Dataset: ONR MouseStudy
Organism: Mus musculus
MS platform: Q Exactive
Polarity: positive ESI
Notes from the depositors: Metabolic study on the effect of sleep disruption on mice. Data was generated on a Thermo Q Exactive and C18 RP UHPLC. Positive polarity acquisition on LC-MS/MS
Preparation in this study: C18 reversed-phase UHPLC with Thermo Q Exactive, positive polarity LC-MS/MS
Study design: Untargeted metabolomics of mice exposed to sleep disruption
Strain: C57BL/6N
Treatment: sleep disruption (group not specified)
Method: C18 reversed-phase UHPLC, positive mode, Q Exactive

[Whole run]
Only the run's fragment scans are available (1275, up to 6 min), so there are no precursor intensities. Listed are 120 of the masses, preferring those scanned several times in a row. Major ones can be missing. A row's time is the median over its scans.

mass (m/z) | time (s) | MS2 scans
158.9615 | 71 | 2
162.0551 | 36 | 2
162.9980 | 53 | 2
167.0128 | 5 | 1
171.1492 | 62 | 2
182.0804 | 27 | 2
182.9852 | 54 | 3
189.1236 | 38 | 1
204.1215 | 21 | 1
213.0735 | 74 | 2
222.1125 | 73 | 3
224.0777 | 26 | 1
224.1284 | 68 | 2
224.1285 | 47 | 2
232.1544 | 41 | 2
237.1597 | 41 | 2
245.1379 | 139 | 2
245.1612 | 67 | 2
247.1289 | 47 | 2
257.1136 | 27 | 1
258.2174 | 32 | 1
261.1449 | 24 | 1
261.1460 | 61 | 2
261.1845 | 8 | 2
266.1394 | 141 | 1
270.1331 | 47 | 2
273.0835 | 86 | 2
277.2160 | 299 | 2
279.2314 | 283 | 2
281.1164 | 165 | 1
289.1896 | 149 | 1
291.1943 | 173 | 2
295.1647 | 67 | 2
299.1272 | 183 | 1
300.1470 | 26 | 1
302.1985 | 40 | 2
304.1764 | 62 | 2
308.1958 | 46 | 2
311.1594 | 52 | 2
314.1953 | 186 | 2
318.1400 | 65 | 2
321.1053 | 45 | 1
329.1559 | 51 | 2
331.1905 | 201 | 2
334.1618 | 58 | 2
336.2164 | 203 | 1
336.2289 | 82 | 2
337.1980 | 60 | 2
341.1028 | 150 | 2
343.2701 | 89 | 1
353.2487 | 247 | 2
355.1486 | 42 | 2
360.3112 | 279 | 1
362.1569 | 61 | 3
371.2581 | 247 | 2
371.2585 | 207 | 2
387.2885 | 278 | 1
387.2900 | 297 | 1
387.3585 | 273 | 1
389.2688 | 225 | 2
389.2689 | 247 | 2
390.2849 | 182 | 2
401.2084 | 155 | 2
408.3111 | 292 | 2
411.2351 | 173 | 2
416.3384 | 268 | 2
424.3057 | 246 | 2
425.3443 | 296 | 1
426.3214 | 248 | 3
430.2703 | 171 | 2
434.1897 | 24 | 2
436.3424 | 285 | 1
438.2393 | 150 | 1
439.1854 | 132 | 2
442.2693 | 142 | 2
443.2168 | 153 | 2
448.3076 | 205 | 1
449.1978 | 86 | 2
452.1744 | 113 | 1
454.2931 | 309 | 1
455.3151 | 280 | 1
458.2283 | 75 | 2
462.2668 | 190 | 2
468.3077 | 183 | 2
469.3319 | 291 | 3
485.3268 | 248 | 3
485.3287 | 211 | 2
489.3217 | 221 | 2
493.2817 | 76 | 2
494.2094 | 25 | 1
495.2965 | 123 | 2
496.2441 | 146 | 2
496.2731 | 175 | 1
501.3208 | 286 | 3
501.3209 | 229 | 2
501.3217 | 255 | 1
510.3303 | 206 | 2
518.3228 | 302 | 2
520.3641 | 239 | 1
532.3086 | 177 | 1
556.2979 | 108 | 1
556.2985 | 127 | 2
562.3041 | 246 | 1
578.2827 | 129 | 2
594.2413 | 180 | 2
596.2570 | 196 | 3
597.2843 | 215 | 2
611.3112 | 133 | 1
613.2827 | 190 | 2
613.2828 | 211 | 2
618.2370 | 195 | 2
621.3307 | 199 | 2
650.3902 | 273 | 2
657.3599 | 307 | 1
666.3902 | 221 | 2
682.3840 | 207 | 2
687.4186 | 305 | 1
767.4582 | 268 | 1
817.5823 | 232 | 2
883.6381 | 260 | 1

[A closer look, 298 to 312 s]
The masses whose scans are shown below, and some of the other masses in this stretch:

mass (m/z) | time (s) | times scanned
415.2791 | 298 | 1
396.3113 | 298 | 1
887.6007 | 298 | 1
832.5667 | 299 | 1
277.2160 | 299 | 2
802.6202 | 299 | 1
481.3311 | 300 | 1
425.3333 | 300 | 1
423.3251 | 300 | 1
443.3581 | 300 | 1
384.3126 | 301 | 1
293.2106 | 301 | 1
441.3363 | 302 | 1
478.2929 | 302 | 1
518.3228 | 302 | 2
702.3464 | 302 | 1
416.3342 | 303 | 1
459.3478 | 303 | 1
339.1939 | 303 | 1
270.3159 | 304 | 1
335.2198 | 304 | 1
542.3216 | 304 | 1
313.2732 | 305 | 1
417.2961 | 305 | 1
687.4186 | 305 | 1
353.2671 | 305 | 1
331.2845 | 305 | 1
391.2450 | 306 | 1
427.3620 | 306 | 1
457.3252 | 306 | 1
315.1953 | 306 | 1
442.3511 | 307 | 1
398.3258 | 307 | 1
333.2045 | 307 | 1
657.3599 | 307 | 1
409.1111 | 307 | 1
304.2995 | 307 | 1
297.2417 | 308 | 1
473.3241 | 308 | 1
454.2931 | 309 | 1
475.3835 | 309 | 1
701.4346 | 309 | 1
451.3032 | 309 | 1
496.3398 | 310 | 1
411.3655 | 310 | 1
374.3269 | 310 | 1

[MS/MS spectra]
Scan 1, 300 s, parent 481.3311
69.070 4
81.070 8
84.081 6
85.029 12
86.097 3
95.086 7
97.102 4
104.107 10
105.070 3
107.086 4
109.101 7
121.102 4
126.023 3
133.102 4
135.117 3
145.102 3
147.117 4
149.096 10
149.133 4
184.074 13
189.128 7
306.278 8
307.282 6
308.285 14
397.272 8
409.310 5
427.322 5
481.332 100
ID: Small ions: 149.133 C11H17+, 147.117 C11H15+, 145.102 C11H13+, 135.117 C10H15+, 109.101 C8H13+, 107.086 C8H11+, 105.070 C8H9+, 104.107 C5H14NO+, 97.102 C7H13+, 95.086 C7H11+, 86.097 C5H12N+, 85.029 C4H5O2+, 84.081 C5H10N+, 81.070 C6H9+, 69.070 C5H9+. Possible markers: 104.107 (choline), 84.081 (lysine or pipecolate immonium).

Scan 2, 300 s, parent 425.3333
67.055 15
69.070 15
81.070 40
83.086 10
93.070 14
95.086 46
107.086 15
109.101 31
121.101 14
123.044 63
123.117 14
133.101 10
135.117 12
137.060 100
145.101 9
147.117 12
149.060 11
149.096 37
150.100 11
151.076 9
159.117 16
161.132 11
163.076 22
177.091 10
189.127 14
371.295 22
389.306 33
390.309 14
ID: Small ions: 161.132 C12H17+, 159.117 C12H15+, 147.117 C11H15+, 145.101 C11H13+, 135.117 C10H15+, 123.117 C9H15+, 109.101 C8H13+, 107.086 C8H11+, 95.086 C7H11+, 93.070 C7H9+, 83.086 C6H11+, 81.070 C6H9+, 69.070 C5H9+, 67.055 C5H7+.

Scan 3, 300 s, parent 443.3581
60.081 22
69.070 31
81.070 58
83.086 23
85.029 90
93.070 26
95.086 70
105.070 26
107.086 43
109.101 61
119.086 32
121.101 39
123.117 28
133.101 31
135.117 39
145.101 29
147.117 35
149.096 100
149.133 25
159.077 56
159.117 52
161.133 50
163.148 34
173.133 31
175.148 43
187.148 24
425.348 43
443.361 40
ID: Mass differences fit H2O to 425.348. Formula candidates: C23H47N4O4+ 0.71. If right, neutral C23H46N4O4, [M+H]+. If C23H47N4O4+: assigned ions: 425.348 C23H45N4O3+, 187.148 C14H19+, 175.148 C13H19+, 173.133 C13H17+, 163.148 C12H19+, 161.133 C12H17+, 159.117 C12H15+, 159.077 C6H11N2O3+, 149.133 C11H17+, 149.096 C10H13O+, 147.117 C11H15+, 145.101 C11H13+, 135.117 C10H15+, 123.117 C9H15+, 119.086 C9H11+, 109.101 C8H13+, 107.086 C8H11+, 105.070 C8H9+, 95.086 C7H11+, 93.070 C7H9+, 85.029 C4H5O2+, 83.086 C6H11+, 81.070 C6H9+, 69.070 C5H9+, 60.081 C3H10N+.

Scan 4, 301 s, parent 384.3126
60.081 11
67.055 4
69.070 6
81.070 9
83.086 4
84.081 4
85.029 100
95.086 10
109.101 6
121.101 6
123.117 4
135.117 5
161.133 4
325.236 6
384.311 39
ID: Lipid: CAR 15:1 (C22H41NO4, [M+H]+). The chain is known only by its carbons and double bonds.
Peak formulas, by exact mass:
- 60.081 C3H10N+
- 67.055 C5H7+
- 69.070 C5H9+
- 81.070 C6H9+
- 83.086 C6H11+
- 84.081 C5H10N+
- 85.029 C4H5O2+
- 95.086 C7H11+
- 109.101 C8H13+
- 123.117 C9H15+
- 135.117 C10H15+
- 161.133 C12H17+
- 325.236 C19H33O4+ loss of C3H9N
- 384.311 precursor

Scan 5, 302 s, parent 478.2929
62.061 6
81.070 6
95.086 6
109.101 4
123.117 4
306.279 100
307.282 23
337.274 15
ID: [M+H]+ of C23H44NO7P; a weak lead is GP-NAE 18:2, CCCCCC=CCC=CCCCCCCCC(=O)NCCOP(=O)(O)OCC(O)CO or something close to it. (p = 0.56). Class: Glycerophospholipids.
Peak formulas, by exact mass:
- 62.061 C2H8NO+
- 81.070 C6H9+
- 95.086 C7H11+
- 109.101 C8H13+
- 123.117 C9H15+
- 306.279 C20H36NO+
- 337.274 C21H37O3+

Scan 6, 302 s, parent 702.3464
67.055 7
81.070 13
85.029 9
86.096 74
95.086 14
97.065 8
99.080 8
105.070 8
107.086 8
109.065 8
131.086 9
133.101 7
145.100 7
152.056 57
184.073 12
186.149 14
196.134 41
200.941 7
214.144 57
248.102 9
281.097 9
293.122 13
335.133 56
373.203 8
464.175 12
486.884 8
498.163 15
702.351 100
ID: Small ions: 131.086 C10H11+, 107.086 C8H11+, 105.070 C8H9+, 95.086 C7H11+, 86.096 C5H12N+, 85.029 C4H5O2+, 81.070 C6H9+, 67.055 C5H7+.

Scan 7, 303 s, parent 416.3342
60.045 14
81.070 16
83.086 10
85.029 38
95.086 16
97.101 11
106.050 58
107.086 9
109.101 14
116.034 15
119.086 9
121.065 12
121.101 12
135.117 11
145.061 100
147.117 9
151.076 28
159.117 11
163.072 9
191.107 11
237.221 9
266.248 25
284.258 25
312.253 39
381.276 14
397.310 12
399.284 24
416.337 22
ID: Best ion formula, uncertain: C23H46NO5+. This scan alone may not settle the call. (p = 0.80).
Peak formulas, by exact mass:
- 60.045 C2H6NO+
- 81.070 C6H9+
- 83.086 C6H11+
- 85.029 C4H5O2+
- 95.086 C7H11+
- 97.101 C7H13+
- 106.050 C3H8NO3+
- 107.086 C8H11+
- 109.101 C8H13+
- 116.034 C4H6NO3+
- 119.086 C9H11+
- 121.065 C8H9O+
- 135.117 C10H15+
- 147.117 C11H15+
- 151.076 C9H11O2+
- 159.117 C12H15+
- 191.107 C12H15O2+
- 237.221 C16H29O+
- 266.248 C17H32NO+
- 284.258 C17H34NO2+
- 312.253 C18H34NO3+
- 416.337 precursor

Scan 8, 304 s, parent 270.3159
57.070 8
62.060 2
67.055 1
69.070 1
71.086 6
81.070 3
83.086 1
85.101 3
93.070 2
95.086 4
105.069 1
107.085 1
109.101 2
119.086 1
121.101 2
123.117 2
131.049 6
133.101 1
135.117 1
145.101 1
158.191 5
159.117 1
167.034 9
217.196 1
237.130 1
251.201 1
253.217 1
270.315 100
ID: Best ion formula, uncertain: C18H40N+.

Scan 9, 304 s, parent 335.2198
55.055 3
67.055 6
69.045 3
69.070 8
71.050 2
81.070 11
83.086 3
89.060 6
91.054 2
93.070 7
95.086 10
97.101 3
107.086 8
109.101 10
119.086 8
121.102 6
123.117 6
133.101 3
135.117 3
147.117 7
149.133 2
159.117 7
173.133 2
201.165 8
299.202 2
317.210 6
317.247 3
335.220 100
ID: C18H32NaO4+; most likely C18H32O4 as [M+Na]+. No structure assigned. This scan alone may not settle the call. (p = 0.79).
Peak formulas, by exact mass:
- 55.055 C4H7+
- 67.055 C5H7+
- 69.070 C5H9+
- 71.050 C4H7O+
- 81.070 C6H9+
- 83.086 C6H11+
- 91.054 C7H7+
- 93.070 C7H9+
- 95.086 C7H11+
- 97.101 C7H13+
- 107.086 C8H11+
- 109.101 C8H13+
- 119.086 C9H11+
- 123.117 C9H15+
- 135.117 C10H15+
- 147.117 C11H15+
- 149.133 C11H17+
- 159.117 C12H15+
- 173.133 C13H17+
- 201.165 C15H21+
- 317.210 C18H30NaO3+ loss of H2O
- 335.220 precursor

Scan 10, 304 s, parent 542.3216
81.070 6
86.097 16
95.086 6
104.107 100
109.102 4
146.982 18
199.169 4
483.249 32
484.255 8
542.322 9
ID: C26H50NNaO7P+; most likely C26H50NO7P as [M+Na]+. No structure assigned. (p = 0.95). Class: Glycerophospholipids.
Peak formulas, by exact mass:
- 81.070 C6H9+
- 86.097 C5H12N+
- 95.086 C7H11+
- 104.107 C5H14NO+
- 109.102 C8H13+
- 146.982 C2H5NaO4P+
- 199.169 C12H23O2+
- 483.249 C23H41NaO7P+ loss of C3H9N
- 542.322 precursor

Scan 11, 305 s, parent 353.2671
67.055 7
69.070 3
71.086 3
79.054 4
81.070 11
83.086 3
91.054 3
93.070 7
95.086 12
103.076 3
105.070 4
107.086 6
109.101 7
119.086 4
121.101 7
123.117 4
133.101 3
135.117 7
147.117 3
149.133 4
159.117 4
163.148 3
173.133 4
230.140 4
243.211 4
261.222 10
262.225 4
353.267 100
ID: A weak lead: MG 18:3, C21H36O4, [M+H]+. (p = 0.57).
Peak formulas, by exact mass:
- 67.055 C5H7+
- 69.070 C5H9+
- 71.086 C5H11+
- 79.054 C6H7+
- 81.070 C6H9+
- 83.086 C6H11+
- 91.054 C7H7+
- 93.070 C7H9+
- 95.086 C7H11+
- 103.076 C5H11O2+
- 105.070 C8H9+
- 107.086 C8H11+
- 109.101 C8H13+
- 119.086 C9H11+
- 123.117 C9H15+
- 135.117 C10H15+
- 147.117 C11H15+
- 149.133 C11H17+
- 159.117 C12H15+
- 163.148 C12H19+
- 173.133 C13H17+
- 243.211 C18H27+
- 261.222 C18H29O+ loss of C3H8O3
- 353.267 precursor

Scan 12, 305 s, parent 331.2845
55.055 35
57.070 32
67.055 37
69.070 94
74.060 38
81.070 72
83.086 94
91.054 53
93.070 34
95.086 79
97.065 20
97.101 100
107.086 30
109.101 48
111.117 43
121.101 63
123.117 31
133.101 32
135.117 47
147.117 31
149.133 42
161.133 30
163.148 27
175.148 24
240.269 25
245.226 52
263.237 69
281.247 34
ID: C19H39O4+; most likely C19H38O4 as [M+H]+. No structure assigned. (p = 0.99). Class: Fatty Acyls.
Peak formulas, by exact mass:
- 55.055 C4H7+
- 57.070 C4H9+
- 67.055 C5H7+
- 69.070 C5H9+
- 81.070 C6H9+
- 83.086 C6H11+
- 91.054 C7H7+
- 93.070 C7H9+
- 95.086 C7H11+
- 97.065 C6H9O+
- 97.101 C7H13+
- 107.086 C8H11+
- 109.101 C8H13+
- 111.117 C8H15+
- 123.117 C9H15+
- 135.117 C10H15+
- 147.117 C11H15+
- 149.133 C11H17+
- 161.133 C12H17+
- 163.148 C12H19+
- 175.148 C13H19+
- 245.226 C18H29+
- 263.237 C18H31O+
- 281.247 C18H33O2+
Candidates for C19H38O4 [M+H]+, with the chance of each:
- 0.18 methyl 9,18-dihydroxyoctadecanoate, COC(=O)CCCCCCCC(O)CCCCCCCCCO
- 0.16 methyl 10,18-dihydroxyoctadecanoate, COC(=O)CCCCCCCCC(O)CCCCCCCCO
- 0.04 methyl 9,10-dihydroxyoctadecanoate, CCCCCCCCC(O)C(O)CCCCCCCC(=O)OC
- 0.62 other

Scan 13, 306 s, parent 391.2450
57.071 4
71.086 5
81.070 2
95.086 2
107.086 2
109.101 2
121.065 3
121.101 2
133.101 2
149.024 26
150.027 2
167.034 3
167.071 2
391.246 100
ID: C21H36NaO5+; most likely C21H36O5 as [M+Na]+. No structure assigned. This scan alone may not settle the call. (p = 0.88).
Peak formulas, by exact mass:
- 57.071 C4H9+
- 71.086 C5H11+
- 81.070 C6H9+
- 95.086 C7H11+
- 107.086 C8H11+
- 109.101 C8H13+
- 121.065 C8H9O+
- 149.024 C8H5O3+
- 167.034 C8H7O4+
- 167.071 C9H11O3+
- 391.246 precursor

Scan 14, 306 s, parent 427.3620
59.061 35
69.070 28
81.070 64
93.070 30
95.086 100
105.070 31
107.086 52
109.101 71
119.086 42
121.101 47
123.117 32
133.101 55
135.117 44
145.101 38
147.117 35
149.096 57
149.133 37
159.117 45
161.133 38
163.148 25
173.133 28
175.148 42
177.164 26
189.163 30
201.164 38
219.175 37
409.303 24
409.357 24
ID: Small ions: 173.133 C13H17+, 163.148 C12H19+, 161.133 C12H17+, 159.117 C12H15+, 149.133 C11H17+, 147.117 C11H15+, 145.101 C11H13+, 135.117 C10H15+, 123.117 C9H15+, 119.086 C9H11+, 109.101 C8H13+, 107.086 C8H11+, 105.070 C8H9+, 95.086 C7H11+, 93.070 C7H9+, 81.070 C6H9+, 69.070 C5H9+, 59.061 C2H7N2+. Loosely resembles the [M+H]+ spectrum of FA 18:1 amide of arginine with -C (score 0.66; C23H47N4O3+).

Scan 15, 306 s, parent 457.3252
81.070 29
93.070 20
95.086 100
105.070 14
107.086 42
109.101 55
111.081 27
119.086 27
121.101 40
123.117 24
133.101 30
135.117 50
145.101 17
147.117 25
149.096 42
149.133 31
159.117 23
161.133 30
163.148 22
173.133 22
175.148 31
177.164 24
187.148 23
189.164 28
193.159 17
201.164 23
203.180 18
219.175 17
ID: Small ions: 173.133 C13H17+, 163.148 C12H19+, 161.133 C12H17+, 159.117 C12H15+, 149.133 C11H17+, 147.117 C11H15+, 145.101 C11H13+, 135.117 C10H15+, 123.117 C9H15+, 119.086 C9H11+, 109.101 C8H13+, 107.086 C8H11+, 105.070 C8H9+, 95.086 C7H11+, 93.070 C7H9+, 81.070 C6H9+. Formula candidates: C24H45N2O6+ 0.25.

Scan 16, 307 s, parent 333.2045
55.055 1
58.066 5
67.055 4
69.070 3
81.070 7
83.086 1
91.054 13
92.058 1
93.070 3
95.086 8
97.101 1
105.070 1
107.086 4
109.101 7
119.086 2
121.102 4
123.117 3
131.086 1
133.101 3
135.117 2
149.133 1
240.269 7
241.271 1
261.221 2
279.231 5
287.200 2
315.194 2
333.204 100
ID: C18H30NaO4+; most likely C18H30O4 as [M+Na]+. No structure assigned. (p = 0.76).
Peak formulas, by exact mass:
- 55.055 C4H7+
- 67.055 C5H7+
- 69.070 C5H9+
- 81.070 C6H9+
- 83.086 C6H11+
- 91.054 C7H7+
- 93.070 C7H9+
- 95.086 C7H11+
- 97.101 C7H13+
- 105.070 C8H9+
- 107.086 C8H11+
- 109.101 C8H13+
- 119.086 C9H11+
- 123.117 C9H15+
- 131.086 C10H11+
- 135.117 C10H15+
- 149.133 C11H17+
- 287.200 C17H28NaO2+ loss of CH2O2
- 315.194 C18H28NaO3+ loss of H2O
- 333.204 precursor

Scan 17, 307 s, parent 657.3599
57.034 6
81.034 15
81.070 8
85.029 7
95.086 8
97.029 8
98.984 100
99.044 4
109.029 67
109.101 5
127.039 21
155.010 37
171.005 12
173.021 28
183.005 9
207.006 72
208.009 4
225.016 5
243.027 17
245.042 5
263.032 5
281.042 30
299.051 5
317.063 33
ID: Small ions: 109.101 C8H13+, 95.086 C7H11+, 85.029 C4H5O2+, 81.070 C6H9+, 57.034 C3H5O+. Formula candidates: C35H54NaO10+ 0.12.

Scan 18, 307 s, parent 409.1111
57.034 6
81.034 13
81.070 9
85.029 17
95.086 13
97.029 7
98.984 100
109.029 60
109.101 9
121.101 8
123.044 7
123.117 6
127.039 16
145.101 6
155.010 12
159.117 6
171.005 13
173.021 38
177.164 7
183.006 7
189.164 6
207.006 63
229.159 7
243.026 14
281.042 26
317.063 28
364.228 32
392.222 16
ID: Small ions: 159.117 C12H15+, 145.101 C11H13+, 123.117 C9H15+, 109.101 C8H13+, 95.086 C7H11+, 85.029 C4H5O2+, 81.070 C6H9+, 57.034 C3H5O+. Formula candidates: C17H22NaO10+ 0.11.

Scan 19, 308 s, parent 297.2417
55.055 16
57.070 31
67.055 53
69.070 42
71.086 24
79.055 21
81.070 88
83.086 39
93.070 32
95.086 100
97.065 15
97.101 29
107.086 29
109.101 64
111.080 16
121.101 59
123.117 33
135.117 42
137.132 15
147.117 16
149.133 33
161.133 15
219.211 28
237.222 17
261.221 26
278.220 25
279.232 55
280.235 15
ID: A weak lead: FA 18:1;O2, C18H34O4, [M+H-H2O]+. (p = 0.54).
Peak formulas, by exact mass:
- 55.055 C4H7+
- 57.070 C4H9+
- 67.055 C5H7+
- 69.070 C5H9+
- 71.086 C5H11+
- 79.055 C6H7+
- 81.070 C6H9+
- 83.086 C6H11+
- 93.070 C7H9+
- 95.086 C7H11+
- 97.065 C6H9O+
- 97.101 C7H13+
- 107.086 C8H11+
- 109.101 C8H13+
- 111.080 C7H11O+
- 123.117 C9H15+
- 135.117 C10H15+
- 137.132 C10H17+
- 147.117 C11H15+
- 149.133 C11H17+
- 161.133 C12H17+
- 219.211 C16H27+ loss of C2H6O3
- 237.222 C16H29O+ loss of C2H4O2
- 261.221 C18H29O+ loss of 2 H2O
- 279.232 C18H31O2+ loss of H2O

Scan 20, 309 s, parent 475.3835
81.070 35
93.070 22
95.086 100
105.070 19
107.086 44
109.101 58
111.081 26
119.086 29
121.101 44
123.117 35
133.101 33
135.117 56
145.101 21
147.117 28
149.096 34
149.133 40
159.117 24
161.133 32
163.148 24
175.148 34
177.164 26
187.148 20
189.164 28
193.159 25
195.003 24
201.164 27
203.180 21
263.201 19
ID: Small ions: 163.148 C12H19+, 161.133 C12H17+, 159.117 C12H15+, 149.133 C11H17+, 147.117 C11H15+, 145.101 C11H13+, 135.117 C10H15+, 123.117 C9H15+, 119.086 C9H11+, 109.101 C8H13+, 107.086 C8H11+, 105.070 C8H9+, 95.086 C7H11+, 93.070 C7H9+, 81.070 C6H9+. Formula candidates: C27H55O4S+ 0.17.

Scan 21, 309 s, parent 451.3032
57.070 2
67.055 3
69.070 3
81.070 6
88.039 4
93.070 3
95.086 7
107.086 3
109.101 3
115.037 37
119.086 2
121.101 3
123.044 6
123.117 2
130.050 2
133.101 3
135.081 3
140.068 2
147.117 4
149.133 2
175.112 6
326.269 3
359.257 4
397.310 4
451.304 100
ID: Best ion formula, uncertain: C24H44NaO6+. This scan alone may not settle the call. (p = 0.76).
Peak formulas, by exact mass:
- 57.070 C4H9+
- 67.055 C5H7+
- 69.070 C5H9+
- 81.070 C6H9+
- 93.070 C7H9+
- 95.086 C7H11+
- 107.086 C8H11+
- 109.101 C8H13+
- 115.037 C3H8NaO3+
- 119.086 C9H11+
- 123.044 C7H7O2+
- 123.117 C9H15+
- 135.081 C9H11O+
- 147.117 C11H15+
- 149.133 C11H17+
- 175.112 C12H15O+
- 451.304 precursor

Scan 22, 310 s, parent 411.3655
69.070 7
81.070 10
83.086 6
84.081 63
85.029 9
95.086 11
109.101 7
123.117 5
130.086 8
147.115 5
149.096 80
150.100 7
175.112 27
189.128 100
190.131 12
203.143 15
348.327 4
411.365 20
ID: Small ions: 109.101 C8H13+, 95.086 C7H11+, 85.029 C4H5O2+, 84.081 C5H10N+, 83.086 C6H11+, 81.070 C6H9+, 69.070 C5H9+. Possible markers: 84.081 (lysine or pipecolate immonium).

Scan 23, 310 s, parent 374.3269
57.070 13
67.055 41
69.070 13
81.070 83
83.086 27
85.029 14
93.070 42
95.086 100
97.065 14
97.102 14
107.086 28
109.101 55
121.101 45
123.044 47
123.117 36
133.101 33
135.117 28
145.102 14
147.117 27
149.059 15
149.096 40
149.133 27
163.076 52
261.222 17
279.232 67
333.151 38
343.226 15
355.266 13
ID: C21H44NO4+; most likely C21H40O4 as [M+NH4]+. No structure assigned. (p = 0.87).
Peak formulas, by exact mass:
- 57.070 C4H9+
- 67.055 C5H7+
- 69.070 C5H9+
- 81.070 C6H9+
- 83.086 C6H11+
- 85.029 C4H5O2+
- 93.070 C7H9+
- 95.086 C7H11+
- 97.065 C6H9O+
- 97.102 C7H13+
- 107.086 C8H11+
- 109.101 C8H13+
- 123.044 C7H7O2+
- 123.117 C9H15+
- 135.117 C10H15+
- 145.102 C11H13+
- 147.117 C11H15+
- 149.096 C10H13O+
- 149.133 C11H17+
- 261.222 C18H29O+
- 279.232 C18H31O2+

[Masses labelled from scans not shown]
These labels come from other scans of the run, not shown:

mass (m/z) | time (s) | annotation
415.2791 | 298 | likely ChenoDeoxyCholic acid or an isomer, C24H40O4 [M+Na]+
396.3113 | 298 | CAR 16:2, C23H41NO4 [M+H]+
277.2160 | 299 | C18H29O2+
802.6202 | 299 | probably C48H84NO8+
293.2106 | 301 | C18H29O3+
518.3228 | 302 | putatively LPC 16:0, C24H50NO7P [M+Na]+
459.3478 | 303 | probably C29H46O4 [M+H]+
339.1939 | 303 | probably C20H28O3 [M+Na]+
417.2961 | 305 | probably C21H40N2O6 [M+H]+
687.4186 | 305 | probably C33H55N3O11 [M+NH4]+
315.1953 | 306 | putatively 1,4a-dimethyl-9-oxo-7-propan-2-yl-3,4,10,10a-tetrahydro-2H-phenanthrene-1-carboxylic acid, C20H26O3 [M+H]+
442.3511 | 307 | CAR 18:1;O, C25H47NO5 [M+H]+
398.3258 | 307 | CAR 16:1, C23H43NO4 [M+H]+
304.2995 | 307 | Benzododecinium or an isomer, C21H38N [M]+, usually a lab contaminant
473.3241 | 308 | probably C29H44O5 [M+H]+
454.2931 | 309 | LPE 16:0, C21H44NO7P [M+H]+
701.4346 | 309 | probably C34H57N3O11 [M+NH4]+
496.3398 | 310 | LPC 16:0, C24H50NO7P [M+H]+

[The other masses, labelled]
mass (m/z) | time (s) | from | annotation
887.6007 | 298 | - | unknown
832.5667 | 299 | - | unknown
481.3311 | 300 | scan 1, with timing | probably [M+Na]+ of the molecule that gives 459.3478 (C29H46O4)
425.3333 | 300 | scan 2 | unknown
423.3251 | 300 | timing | probably [M+H-2H2O]+ of the molecule that gives 459.3478 (C29H46O4)
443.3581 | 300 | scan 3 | unknown
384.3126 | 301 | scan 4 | CAR 15:1, C22H41NO4 [M+H]+
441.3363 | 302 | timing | probably [M+H-H2O]+ of the molecule that gives 459.3478 (C29H46O4)
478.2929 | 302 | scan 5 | tentatively GP-NAE 18:2 or an isomer, C23H44NO7P [M+H]+
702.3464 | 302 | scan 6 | unknown
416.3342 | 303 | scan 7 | tentatively C23H46NO5+
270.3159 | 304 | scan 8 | tentatively C18H40N+
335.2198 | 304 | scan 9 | probably C18H32O4 [M+Na]+
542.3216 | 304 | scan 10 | probably C26H50NO7P [M+Na]+
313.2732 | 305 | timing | probably [M+H-H2O]+ of the molecule that gives 331.2845 (C19H38O4)
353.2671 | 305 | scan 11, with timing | tentatively MG 18:3, C21H36O4 [M+H]+, though it may just be [M+Na]+ of the molecule that gives 331.2845 (C19H38O4)
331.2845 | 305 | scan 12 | probably C19H38O4 [M+H]+
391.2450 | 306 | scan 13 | probably C21H36O5 [M+Na]+
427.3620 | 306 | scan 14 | unknown
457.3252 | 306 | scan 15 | unknown
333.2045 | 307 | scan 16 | probably C18H30O4 [M+Na]+
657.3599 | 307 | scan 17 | unknown
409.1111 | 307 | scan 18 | unknown
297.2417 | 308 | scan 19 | tentatively FA 18:1;O2, C18H34O4 [M+H-H2O]+
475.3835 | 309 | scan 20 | unknown
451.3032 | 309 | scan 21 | tentatively C24H44NaO6+
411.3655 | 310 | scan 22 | unknown
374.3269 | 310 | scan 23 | probably C21H40O4 [M+NH4]+

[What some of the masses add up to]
- At 303 s, 4 masses probably come from one molecule, C29H46O4: 459.3478 [M+H]+, 481.3311 [M+Na]+, 441.3363 [M+H-H2O]+ and 423.3251 [M+H-2H2O]+.
- At 305 s, 2 masses probably come from one molecule, C19H38O4: 331.2845 [M+H]+ and 313.2732 [M+H-H2O]+.